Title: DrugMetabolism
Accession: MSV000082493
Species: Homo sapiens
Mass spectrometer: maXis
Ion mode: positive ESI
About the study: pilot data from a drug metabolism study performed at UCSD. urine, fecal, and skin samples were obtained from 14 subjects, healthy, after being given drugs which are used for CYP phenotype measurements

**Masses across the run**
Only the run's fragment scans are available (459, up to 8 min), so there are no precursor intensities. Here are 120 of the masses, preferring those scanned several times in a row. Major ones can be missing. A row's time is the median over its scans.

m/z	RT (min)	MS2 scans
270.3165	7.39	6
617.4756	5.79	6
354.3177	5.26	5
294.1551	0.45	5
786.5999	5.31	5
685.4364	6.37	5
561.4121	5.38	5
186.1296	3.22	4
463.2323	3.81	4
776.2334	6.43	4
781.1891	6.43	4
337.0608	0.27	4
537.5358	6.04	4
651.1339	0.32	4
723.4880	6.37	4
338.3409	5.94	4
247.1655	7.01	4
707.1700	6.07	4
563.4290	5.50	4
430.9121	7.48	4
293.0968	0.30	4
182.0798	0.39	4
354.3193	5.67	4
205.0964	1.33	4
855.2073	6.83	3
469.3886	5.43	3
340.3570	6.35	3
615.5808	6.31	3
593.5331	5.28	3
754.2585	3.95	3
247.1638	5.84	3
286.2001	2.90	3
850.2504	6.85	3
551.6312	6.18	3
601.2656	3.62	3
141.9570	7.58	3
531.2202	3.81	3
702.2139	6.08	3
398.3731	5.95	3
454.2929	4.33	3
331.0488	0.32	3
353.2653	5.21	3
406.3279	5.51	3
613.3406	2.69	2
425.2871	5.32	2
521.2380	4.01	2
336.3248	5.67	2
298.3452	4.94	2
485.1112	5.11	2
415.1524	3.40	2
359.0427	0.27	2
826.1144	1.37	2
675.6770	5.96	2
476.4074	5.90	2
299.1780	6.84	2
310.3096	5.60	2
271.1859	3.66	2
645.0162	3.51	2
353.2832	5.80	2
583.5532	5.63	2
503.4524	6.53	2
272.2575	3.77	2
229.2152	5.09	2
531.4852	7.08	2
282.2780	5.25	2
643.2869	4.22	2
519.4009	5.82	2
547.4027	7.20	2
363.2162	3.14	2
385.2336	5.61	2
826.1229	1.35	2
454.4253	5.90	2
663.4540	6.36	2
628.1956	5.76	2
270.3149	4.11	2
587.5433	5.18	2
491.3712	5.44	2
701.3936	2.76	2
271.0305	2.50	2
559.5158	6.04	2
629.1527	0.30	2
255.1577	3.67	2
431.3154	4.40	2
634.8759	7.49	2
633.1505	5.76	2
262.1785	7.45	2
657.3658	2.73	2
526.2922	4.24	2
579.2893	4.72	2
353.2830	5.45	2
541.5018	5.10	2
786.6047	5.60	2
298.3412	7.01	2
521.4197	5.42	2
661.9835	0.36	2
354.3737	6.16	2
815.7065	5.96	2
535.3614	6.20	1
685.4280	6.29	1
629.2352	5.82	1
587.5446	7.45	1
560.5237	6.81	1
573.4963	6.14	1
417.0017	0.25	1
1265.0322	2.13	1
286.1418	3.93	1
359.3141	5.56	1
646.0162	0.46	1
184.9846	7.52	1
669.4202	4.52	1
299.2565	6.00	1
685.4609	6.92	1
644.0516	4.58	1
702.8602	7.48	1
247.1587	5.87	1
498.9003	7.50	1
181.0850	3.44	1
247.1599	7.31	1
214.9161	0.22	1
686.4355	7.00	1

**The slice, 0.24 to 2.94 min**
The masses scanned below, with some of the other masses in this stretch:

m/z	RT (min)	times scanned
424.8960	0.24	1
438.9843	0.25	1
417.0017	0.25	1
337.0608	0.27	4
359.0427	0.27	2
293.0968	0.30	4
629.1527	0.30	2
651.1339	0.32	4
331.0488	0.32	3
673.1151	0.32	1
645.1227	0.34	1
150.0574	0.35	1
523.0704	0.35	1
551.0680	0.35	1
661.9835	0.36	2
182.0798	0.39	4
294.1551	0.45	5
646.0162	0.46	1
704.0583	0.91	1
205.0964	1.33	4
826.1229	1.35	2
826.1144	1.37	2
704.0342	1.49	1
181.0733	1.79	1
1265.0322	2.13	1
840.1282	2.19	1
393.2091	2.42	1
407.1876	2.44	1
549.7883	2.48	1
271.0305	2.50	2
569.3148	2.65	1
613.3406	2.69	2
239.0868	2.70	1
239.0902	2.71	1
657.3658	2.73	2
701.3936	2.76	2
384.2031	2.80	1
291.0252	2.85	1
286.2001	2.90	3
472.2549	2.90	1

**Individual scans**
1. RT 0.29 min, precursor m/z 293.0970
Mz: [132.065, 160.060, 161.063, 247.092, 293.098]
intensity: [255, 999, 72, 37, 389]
EDTA, C10H16N2O8, [M+H]+, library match (level 2). SMILES C(=O)(O)CN(CCN(CC(=O)O)CC(=O)O)CC(=O)O A positional isomer or stereoisomer could give the same spectrum. Compound class: Organic acids and derivatives > Carboxylic acids and derivatives.

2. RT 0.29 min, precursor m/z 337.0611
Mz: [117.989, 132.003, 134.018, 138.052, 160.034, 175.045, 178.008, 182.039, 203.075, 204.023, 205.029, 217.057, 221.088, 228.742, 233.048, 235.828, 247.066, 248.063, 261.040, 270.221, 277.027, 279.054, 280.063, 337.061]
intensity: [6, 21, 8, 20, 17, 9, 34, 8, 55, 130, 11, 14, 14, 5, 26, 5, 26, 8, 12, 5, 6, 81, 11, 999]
Appears at about the same time as scan 1, and the two masses fit one molecule, C10H16N2O8, as [M+H]+ there and [M+2Na-H]+ here. From this scan alone: Best ion formula, uncertain: C10H9N8O6+. A better scan would help confirm this. (p = 0.80)

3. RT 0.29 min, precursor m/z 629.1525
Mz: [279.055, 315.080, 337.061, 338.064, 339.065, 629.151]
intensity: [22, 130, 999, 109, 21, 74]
Ranked ion formulas (unconfirmed): C30H29O15+ 0.19.

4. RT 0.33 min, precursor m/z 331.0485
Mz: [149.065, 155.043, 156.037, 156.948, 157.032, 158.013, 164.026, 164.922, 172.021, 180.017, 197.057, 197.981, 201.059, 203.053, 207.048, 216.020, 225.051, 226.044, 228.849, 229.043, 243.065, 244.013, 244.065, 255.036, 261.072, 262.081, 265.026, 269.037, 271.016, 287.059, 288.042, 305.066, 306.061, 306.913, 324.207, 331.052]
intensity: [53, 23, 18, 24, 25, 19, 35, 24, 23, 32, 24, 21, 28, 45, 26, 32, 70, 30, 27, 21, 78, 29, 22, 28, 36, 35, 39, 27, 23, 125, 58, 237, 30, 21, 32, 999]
Mass differences fit HNCO to 288.042, CO2 to 287.059.

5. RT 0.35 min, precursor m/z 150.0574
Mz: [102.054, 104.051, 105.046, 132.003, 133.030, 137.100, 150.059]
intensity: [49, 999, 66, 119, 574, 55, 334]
Fragment formulas: 133.030 C5H9O2S+, 104.051 C4H10NS+, 102.054 C4H8NO2+. [M+H]+ of C5H11NO2S, probably Methionine, CSCCC(N)C(=O)O. (p = 0.90). Likely class: Carboxylic acids and derivatives.
Ranked candidates for C5H11NO2S [M+H]+:
  Methionine, CSCCC(N)C(=O)O, p=0.90
  none of these, p=0.10

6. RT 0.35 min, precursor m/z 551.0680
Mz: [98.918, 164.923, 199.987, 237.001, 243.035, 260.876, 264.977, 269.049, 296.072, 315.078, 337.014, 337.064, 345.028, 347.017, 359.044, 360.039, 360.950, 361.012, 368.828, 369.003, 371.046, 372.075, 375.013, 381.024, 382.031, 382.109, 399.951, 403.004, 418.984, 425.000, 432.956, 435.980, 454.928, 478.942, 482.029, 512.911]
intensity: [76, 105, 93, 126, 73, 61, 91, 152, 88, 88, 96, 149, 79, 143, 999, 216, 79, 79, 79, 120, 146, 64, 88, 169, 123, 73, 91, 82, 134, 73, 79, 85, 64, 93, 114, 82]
Ranked ion formulas (unconfirmed): C15H25N2O16P2+ 0.10.

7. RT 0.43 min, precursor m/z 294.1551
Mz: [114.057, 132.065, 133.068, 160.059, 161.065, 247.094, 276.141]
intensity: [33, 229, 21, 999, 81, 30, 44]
Likely formula C12H23NO7 ([M+H]+, ion C12H24NO7+). (p = 0.77) Likely class: Carboxylic acids and derivatives.

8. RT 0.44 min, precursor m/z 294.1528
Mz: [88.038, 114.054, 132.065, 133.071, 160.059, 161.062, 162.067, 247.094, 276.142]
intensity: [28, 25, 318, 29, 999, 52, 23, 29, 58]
Likely formula C12H23NO7 ([M+H]+, ion C12H24NO7+). (p = 0.77) Likely class: Carboxylic acids and derivatives.

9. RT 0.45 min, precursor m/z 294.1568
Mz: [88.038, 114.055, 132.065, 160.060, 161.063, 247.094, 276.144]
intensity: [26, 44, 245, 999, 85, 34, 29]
Likely formula C12H23NO7 ([M+H]+, ion C12H24NO7+). (p = 0.77) Likely class: Carboxylic acids and derivatives.

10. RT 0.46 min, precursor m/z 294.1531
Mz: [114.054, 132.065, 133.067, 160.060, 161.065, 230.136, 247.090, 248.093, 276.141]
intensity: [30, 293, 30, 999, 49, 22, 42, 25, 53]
Assigned ions: 276.141 C12H22NO6+, 160.060 C6H10NO4+, 132.065 C5H10NO3+. Likely formula C12H23NO7 ([M+H]+, ion C12H24NO7+). (p = 0.77) Likely class: Carboxylic acids and derivatives.

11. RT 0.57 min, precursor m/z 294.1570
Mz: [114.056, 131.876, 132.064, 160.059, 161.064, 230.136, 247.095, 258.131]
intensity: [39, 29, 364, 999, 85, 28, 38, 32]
Likely formula C12H23NO7 ([M+H]+, ion C12H24NO7+). (p = 0.77) Likely class: Carboxylic acids and derivatives.

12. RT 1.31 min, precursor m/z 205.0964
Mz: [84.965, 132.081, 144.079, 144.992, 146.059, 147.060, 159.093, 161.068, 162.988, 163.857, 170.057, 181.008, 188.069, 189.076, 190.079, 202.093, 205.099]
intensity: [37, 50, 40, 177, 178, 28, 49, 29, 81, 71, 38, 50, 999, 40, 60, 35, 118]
[M+H]+ of C11H12N2O2, probably Tryptophan, NC(Cc1c[nH]c2ccccc12)C(=O)O. (p = 0.72). Likely class: Indoles and derivatives. A better scan would help confirm this.
Ranked candidates for C11H12N2O2 [M+H]+:
  Tryptophan, NC(Cc1c[nH]c2ccccc12)C(=O)O, p=0.72
  none of these, p=0.28

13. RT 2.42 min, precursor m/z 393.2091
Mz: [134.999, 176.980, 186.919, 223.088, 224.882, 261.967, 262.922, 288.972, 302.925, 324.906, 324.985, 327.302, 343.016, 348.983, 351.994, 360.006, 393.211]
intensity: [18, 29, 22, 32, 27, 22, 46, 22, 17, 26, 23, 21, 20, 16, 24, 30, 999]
Ion formula C16H34NaO9+; adduct and structure open. This ion alone may not settle the call.

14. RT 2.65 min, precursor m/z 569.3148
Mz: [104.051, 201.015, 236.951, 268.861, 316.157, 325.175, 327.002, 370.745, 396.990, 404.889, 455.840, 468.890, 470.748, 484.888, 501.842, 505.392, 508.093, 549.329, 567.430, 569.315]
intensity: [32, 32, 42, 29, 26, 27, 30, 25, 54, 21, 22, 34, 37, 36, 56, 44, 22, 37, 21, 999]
Best ion formula, uncertain: C24H50NaO13+. This ion alone may not settle the call.

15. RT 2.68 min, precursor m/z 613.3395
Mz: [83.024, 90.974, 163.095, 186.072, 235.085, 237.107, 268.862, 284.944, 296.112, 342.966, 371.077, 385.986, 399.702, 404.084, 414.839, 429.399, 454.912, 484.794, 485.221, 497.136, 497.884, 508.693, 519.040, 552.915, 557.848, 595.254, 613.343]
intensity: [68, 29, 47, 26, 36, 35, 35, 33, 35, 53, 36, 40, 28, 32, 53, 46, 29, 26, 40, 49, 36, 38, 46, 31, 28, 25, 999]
Best ion formula, uncertain: C26H54NaO14+. This ion alone may not settle the call.

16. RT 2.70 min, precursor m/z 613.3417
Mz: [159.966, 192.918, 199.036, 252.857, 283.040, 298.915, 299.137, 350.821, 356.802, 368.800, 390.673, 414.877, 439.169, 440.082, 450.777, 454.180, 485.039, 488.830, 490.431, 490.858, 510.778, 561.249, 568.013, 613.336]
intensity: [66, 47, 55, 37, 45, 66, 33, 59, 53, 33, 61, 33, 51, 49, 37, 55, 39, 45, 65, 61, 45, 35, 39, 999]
Best ion formula, uncertain: C26H54NaO14+. This ion alone may not settle the call.

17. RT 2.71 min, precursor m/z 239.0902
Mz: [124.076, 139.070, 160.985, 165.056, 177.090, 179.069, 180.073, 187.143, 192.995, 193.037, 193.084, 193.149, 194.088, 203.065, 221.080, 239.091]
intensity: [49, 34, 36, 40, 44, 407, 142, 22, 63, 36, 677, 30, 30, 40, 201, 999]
Likely formula C12H14O5 ([M+H]+, ion C12H15O5+). A better scan would help confirm this. (p = 0.90).
Ranked candidates for C12H14O5 [M+H]+:
  3-carboxy-4-methyl-5-propylene-2-furanpropanoic acid, CC=Cc1oc(CCC(=O)O)c(C(=O)O)c1C, p=0.19
  3,4-dimethyl-5-carboxyethyl-2-furanacrylic acid, Cc1c(C=CC(=O)O)oc(CCC(=O)O)c1C, p=0.04
  none of these, p=0.77

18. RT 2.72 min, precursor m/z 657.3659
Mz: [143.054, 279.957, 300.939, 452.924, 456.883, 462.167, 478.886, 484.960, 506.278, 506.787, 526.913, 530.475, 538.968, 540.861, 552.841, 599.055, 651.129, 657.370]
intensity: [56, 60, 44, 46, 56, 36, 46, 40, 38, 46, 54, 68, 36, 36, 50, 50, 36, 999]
Best ion formula, uncertain: C28H58NaO15+. This ion alone may not settle the call.

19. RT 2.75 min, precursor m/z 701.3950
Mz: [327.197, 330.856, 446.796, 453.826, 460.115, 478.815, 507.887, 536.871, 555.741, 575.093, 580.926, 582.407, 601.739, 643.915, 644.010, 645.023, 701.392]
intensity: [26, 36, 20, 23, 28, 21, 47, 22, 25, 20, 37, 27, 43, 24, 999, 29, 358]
Best ion formula, uncertain: C30H62NaO16+. This ion alone may not settle the call. Much of the strong signal is not assigned to this ion.

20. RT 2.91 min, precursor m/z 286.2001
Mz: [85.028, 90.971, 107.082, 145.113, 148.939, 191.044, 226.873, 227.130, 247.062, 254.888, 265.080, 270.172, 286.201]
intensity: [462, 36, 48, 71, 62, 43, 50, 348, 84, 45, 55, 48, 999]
Best ion formula, uncertain: C15H28NO4+.

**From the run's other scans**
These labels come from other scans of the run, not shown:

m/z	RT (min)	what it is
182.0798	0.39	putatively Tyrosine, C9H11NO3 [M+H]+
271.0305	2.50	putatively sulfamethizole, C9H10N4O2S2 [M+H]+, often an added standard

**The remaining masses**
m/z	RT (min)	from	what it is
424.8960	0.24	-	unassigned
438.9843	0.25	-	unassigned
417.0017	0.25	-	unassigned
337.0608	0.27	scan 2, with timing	tentatively C10H9N8O6+, though it may just be [M+2Na-H]+ of the molecule that gives 293.0968 (putatively EDTA), usually a lab contaminant
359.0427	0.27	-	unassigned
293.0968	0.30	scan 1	putatively EDTA, C10H16N2O8 [M+H]+, usually a lab contaminant
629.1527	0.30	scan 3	unassigned
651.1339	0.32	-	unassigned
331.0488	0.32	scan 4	unassigned
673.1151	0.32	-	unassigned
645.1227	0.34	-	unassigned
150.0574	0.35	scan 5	likely Methionine, C5H11NO2S [M+H]+
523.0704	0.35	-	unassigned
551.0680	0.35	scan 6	unassigned
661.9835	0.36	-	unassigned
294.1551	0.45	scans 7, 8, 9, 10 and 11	probably C12H23NO7 [M+H]+
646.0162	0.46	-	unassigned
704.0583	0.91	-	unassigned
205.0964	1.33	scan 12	likely Tryptophan, C11H12N2O2 [M+H]+
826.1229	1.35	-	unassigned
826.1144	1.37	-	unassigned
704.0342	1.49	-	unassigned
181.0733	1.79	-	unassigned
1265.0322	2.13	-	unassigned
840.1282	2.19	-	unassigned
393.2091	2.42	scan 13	probably C16H34NaO9+
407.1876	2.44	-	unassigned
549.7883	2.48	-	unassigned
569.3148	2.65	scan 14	tentatively C24H50NaO13+
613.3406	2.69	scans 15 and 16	tentatively C26H54NaO14+
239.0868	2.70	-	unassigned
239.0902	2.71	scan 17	probably C12H14O5 [M+H]+
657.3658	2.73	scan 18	tentatively C28H58NaO15+
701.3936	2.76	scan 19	tentatively C30H62NaO16+ (the spectrum may be mixed)
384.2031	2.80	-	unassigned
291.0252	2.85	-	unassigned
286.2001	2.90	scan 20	tentatively C15H28NO4+
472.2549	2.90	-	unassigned